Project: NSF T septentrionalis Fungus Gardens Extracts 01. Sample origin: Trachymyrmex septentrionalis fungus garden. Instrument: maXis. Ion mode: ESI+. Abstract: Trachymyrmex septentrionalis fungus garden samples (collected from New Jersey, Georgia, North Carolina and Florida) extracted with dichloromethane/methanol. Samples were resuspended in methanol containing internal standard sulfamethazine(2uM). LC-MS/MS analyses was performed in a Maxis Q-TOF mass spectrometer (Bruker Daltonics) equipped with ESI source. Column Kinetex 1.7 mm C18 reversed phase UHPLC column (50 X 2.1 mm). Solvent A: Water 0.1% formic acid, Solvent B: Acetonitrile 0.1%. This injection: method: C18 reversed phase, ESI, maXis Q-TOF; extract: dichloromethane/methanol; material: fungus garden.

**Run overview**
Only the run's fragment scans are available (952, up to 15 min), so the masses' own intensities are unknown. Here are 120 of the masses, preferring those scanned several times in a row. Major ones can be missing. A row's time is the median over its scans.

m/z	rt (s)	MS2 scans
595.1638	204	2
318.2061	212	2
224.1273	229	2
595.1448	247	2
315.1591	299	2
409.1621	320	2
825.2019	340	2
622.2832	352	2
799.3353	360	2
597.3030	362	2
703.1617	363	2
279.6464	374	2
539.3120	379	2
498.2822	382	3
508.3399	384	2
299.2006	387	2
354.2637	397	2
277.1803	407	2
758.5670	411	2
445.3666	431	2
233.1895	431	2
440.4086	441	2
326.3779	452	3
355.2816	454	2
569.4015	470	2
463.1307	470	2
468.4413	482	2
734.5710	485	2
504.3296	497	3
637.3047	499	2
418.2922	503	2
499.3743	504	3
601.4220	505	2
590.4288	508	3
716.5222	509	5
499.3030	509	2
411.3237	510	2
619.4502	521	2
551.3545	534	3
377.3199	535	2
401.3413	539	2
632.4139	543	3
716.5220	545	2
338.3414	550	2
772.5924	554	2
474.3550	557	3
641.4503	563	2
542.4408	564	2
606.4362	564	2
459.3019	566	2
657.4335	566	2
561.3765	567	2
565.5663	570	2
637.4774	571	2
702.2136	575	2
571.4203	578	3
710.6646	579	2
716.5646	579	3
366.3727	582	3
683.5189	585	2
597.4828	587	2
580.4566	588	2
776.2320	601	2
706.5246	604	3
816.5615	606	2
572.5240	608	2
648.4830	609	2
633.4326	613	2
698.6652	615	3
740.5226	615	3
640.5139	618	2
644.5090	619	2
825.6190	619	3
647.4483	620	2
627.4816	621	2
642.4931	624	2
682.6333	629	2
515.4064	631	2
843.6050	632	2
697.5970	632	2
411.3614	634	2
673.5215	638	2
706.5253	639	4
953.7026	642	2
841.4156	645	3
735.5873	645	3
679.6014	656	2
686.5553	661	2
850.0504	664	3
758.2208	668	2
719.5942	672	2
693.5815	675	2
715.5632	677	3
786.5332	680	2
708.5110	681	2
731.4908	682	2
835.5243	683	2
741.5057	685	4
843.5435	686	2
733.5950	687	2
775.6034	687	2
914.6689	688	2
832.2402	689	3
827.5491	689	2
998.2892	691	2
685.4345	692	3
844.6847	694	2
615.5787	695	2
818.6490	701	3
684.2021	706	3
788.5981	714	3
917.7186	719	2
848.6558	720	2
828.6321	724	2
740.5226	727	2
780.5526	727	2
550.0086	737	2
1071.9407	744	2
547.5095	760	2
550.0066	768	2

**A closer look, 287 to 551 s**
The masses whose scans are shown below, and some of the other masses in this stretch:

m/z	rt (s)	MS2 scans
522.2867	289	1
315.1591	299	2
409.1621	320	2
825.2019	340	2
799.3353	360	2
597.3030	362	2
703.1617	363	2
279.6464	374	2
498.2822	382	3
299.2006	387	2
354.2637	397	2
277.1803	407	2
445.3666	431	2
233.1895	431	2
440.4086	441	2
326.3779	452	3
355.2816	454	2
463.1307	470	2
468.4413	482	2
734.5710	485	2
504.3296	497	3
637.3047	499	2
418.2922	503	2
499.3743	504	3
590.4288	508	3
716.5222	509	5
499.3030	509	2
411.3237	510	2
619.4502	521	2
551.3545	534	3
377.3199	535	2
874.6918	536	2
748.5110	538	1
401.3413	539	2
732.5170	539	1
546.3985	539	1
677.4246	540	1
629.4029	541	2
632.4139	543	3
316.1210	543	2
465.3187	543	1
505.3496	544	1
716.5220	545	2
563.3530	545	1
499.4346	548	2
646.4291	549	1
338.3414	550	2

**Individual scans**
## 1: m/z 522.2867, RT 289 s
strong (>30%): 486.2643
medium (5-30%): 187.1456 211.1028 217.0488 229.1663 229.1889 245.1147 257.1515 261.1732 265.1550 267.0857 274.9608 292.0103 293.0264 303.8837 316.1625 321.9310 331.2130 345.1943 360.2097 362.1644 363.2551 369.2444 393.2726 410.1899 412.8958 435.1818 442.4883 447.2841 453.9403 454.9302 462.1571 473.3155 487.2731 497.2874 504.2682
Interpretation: The ion is C26H45NNaO6S+. Estimated probability 0.94.
Peaks: m/z 435.1818 C21H32NaO6S+; m/z 363.2551 C19H39O4S+; m/z 362.1644 C16H28NO6S+; m/z 267.0857 C13H15O6+; m/z 257.1515 C15H22NaO2+; m/z 245.1147 C13H18NaO3+; m/z 217.0488 C12H9O4+
Structure candidates for C26H45NO6S [M+Na]+, most likely first: Taurodeoxycholic acid, CC(CCC(=O)NCCS(=O)(=O)O)C1CCC2C3CCC4CC(O)CCC4(C)C3CC(O)C12C: 24%; not listed: 76%

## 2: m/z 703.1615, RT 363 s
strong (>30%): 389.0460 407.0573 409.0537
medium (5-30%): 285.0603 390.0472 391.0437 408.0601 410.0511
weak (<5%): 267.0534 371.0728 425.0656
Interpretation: Precursor ion composition C28H32FN2O18+; no structure assigned.
Peaks: m/z 410.0511 C17H13FNO10+; m/z 409.0537 C13H14FN2O12+; m/z 391.0437 C18H12FO9+

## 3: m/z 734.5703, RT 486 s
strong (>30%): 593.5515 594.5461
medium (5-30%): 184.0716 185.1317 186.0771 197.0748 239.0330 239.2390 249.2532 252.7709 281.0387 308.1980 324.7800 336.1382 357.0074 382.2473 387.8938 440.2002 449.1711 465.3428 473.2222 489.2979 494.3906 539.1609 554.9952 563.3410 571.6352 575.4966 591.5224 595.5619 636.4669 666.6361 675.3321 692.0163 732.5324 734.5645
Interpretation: The ion is C40H81NO8P+. Estimated probability 0.97.
Peaks: m/z 734.5645 precursor; m/z 594.5461 C37H72NO4+; m/z 593.5515 C38H73O4+; m/z 591.5224 C37H69NO4+•; m/z 308.1980 C14H31NO4P+; m/z 185.1317 C14H17+

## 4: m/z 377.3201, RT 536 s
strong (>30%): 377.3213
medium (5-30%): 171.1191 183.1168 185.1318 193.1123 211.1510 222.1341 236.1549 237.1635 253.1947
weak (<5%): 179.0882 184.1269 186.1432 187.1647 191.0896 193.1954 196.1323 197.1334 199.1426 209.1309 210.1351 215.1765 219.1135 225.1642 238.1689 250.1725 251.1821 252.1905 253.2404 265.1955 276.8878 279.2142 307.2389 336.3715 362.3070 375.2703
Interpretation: Best ion formula, uncertain: C28H41+.

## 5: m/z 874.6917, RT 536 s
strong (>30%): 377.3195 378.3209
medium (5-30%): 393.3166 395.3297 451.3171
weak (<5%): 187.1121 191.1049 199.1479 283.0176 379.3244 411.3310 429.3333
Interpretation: Best ion formula, uncertain: C56H92NO6+. Estimated probability 0.53.
Peaks: m/z 395.3297 C28H43O+; m/z 393.3166 C28H41O+; m/z 377.3195 C28H41+

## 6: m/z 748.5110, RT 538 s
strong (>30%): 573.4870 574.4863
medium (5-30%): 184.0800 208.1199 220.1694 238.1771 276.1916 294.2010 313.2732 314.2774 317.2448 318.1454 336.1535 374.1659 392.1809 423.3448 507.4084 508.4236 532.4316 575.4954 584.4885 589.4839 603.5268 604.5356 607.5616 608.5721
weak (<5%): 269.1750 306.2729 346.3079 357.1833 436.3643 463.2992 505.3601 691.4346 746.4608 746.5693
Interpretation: Best ion formula, uncertain: C39H75NO10P+. This scan alone may not settle the call. Estimated probability 0.72.
Peaks: m/z 589.4839 C37H65O5+; m/z 584.4885 C34H66NO6+; m/z 573.4870 C37H65O4+; m/z 436.3643 C23H50NO6+; m/z 423.3448 C26H47O4+; m/z 318.1454 C14H25NO5P+; m/z 313.2732 C19H37O3+; m/z 269.1750 C15H25O4+; m/z 220.1694 C14H22NO+

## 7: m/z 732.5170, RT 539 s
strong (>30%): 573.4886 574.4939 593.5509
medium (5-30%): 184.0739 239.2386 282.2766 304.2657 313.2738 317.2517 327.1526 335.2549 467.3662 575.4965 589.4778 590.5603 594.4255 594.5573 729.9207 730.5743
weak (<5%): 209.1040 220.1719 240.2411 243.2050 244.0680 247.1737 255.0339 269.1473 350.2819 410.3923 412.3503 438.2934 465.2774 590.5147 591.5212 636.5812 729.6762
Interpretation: Best ion formula, uncertain: C39H75NO9P+. Estimated probability 0.89.
Peaks: m/z 593.5509 C38H73O4+; m/z 590.5147 C37H68NO4+; m/z 573.4886 C37H65O4+; m/z 467.3662 C28H52O3P+; m/z 313.2738 C19H37O3+; m/z 184.0739 C5H15NO4P+

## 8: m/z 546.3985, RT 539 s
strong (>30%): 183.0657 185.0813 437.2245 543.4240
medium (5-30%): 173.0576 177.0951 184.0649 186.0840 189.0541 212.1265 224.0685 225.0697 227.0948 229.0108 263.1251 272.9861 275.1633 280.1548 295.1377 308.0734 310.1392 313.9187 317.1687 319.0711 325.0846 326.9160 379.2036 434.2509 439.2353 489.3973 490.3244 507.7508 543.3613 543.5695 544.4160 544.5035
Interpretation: Best ion formula, uncertain: C29H56NO8+. Another ion of the same compound would help confirm this. Some main peaks are unassigned, so the spectrum may be mixed.

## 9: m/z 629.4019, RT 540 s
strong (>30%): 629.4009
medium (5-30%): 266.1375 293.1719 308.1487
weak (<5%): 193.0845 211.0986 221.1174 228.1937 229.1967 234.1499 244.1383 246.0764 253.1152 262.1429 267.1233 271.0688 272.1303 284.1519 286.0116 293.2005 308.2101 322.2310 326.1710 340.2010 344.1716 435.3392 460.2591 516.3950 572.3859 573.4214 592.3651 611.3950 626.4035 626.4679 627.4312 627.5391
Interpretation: Best ion formula, uncertain: C35H58NaO8+. Another ion of the same compound would help confirm this.

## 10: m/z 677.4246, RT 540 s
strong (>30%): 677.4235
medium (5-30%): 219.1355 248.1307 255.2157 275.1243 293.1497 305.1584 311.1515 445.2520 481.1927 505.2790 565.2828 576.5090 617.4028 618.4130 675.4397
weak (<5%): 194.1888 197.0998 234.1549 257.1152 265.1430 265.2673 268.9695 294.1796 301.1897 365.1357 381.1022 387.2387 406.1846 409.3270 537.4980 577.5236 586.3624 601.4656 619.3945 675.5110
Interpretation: Best ion formula, uncertain: C36H62NaO10+. This scan alone may not settle the call. Estimated probability 0.79.
Peaks: m/z 677.4235 precursor; m/z 618.4130 C36H58O8+•; m/z 617.4028 C34H58NaO8+; m/z 505.2790 C26H42NaO8+; m/z 409.3270 C23H46NaO4+; m/z 406.1846 C18H30O10+•; m/z 387.2387 C20H35O7+; m/z 305.1584 C14H25O7+; m/z 275.1243 C14H20NaO4+; m/z 265.1430 C15H21O4+; m/z 257.1152 C14H18NaO3+; m/z 219.1355 C12H20NaO2+

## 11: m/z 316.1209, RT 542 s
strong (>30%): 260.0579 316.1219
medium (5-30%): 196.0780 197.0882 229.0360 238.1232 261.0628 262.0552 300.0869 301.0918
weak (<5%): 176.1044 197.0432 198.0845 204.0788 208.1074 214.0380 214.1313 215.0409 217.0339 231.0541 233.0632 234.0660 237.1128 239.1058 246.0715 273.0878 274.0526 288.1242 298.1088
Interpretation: Tentatively Bumetrizole, Cc1cc(-n2nc3ccc(Cl)cc3n2)c(O)c(C(C)(C)C)c1 (C17H18ClN3O, [M+H]+). This scan alone may not settle the call. Estimated probability 0.58.
Peaks: m/z 316.1219 precursor; m/z 260.0579 C13H11ClN3O+; m/z 238.1232 C16H16NO+
Structure candidates for C17H18ClN3O [M+H]+, most likely first: Bumetrizole, Cc1cc(-n2nc3ccc(Cl)cc3n2)c(O)c(C(C)(C)C)c1: 58%; not listed: 42%

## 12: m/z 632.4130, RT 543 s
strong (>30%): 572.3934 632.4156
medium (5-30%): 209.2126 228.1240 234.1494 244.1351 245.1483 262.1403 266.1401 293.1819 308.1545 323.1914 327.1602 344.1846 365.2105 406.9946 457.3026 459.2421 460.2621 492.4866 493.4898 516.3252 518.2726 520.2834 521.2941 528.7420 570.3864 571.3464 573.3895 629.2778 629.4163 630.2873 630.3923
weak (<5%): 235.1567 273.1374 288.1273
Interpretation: Best ion formula, uncertain: C36H58NO8+. This scan alone may not settle the call.

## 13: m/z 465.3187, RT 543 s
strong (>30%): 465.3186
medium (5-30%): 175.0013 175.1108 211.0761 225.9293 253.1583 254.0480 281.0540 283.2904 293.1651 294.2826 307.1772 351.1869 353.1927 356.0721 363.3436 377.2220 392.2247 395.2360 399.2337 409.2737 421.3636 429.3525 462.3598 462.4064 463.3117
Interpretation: Best ion formula, uncertain: C25H46NaO6+. This scan alone may not settle the call.

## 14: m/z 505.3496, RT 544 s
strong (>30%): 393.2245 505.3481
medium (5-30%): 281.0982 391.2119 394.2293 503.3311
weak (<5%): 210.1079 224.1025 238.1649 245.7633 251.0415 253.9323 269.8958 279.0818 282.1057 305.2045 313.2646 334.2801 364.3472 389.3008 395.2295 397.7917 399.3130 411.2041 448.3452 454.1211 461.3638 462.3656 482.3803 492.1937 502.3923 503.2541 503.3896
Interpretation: Best ion formula, uncertain: C28H50NaO6+. Estimated probability 0.58.
Peaks: m/z 505.3481 precursor; m/z 393.2245 C20H34NaO6+; m/z 389.3008 C23H42NaO3+; m/z 281.0982 C12H18NaO6+

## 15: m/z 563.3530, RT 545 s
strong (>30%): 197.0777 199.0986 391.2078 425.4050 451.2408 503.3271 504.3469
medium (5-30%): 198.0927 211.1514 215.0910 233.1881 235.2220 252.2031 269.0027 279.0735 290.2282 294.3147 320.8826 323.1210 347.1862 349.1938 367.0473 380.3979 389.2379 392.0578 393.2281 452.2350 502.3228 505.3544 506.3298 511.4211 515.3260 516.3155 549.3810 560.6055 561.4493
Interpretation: Best ion formula, uncertain: C30H52NaO8+. This scan alone may not settle the call. Some main peaks are unassigned, so the spectrum may be mixed.

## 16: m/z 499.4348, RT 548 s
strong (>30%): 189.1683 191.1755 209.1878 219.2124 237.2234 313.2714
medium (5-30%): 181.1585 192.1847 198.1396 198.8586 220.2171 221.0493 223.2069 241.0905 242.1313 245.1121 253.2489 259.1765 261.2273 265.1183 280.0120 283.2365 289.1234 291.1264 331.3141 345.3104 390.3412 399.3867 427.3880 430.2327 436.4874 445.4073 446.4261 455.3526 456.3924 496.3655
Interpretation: Best ion formula, uncertain: C30H59O5+. This scan alone may not settle the call.

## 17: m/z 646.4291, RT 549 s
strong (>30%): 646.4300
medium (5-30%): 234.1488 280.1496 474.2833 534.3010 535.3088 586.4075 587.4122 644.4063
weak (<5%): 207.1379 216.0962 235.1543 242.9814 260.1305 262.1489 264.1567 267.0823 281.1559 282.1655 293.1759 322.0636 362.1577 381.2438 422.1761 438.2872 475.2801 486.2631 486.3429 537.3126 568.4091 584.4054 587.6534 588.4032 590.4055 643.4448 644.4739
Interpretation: Likely formula C35H61NO8 ([M+Na]+, ion C35H61NNaO8+). This scan alone may not settle the call. Estimated probability 0.72.
Peaks: m/z 646.4300 precursor; m/z 590.4055 C34H56NO7+; m/z 588.4032 C35H56O7+•; m/z 586.4075 C33H57NNaO6+; m/z 535.3088 C27H46NNaO8+•; m/z 534.3010 C27H45NNaO8+; m/z 486.3429 C26H48NO7+; m/z 474.2833 C25H41NNaO6+; m/z 422.1761 C19H29NNaO8+; m/z 362.1577 C17H25NNaO6+; m/z 293.1759 C17H25O4+; m/z 264.1567 C13H23NNaO3+; m/z 234.1488 C14H20NO2+; m/z 207.1379 C13H19O2+

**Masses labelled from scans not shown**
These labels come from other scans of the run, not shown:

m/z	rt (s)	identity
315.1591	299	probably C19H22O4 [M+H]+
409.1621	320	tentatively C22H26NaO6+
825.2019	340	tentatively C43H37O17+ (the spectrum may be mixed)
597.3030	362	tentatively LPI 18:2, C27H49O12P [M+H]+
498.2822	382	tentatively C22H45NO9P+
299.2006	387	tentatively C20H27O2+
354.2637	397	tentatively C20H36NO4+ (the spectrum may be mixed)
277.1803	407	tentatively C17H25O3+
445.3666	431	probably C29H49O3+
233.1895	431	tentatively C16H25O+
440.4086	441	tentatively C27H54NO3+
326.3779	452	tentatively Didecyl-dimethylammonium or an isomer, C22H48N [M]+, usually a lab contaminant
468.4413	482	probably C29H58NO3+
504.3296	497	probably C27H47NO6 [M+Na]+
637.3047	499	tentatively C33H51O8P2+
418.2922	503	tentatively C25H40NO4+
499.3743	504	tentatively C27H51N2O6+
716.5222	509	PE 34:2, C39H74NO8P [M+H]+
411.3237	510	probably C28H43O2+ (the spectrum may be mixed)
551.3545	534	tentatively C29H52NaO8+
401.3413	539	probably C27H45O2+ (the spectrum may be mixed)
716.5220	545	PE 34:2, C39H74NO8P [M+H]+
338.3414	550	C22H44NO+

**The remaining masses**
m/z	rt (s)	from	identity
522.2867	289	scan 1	C26H45NNaO6S+
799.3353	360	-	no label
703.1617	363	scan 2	C28H32FN2O18+
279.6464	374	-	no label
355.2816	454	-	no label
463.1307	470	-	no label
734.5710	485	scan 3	C40H81NO8P+
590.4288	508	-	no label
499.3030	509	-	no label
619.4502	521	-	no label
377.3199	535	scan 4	tentatively C28H41+
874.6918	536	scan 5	tentatively C56H92NO6+
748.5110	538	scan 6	tentatively C39H75NO10P+
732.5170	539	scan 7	tentatively C39H75NO9P+
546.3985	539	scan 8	tentatively C29H56NO8+ (the spectrum may be mixed)
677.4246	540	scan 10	tentatively C36H62NaO10+
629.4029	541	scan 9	tentatively C35H58NaO8+
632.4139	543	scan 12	tentatively C36H58NO8+
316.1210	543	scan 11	tentatively Bumetrizole, C17H18ClN3O [M+H]+, usually a lab contaminant
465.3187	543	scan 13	tentatively C25H46NaO6+
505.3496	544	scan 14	tentatively C28H50NaO6+
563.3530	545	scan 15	tentatively C30H52NaO8+ (the spectrum may be mixed)
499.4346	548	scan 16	tentatively C30H59O5+
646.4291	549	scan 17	probably C35H61NO8 [M+Na]+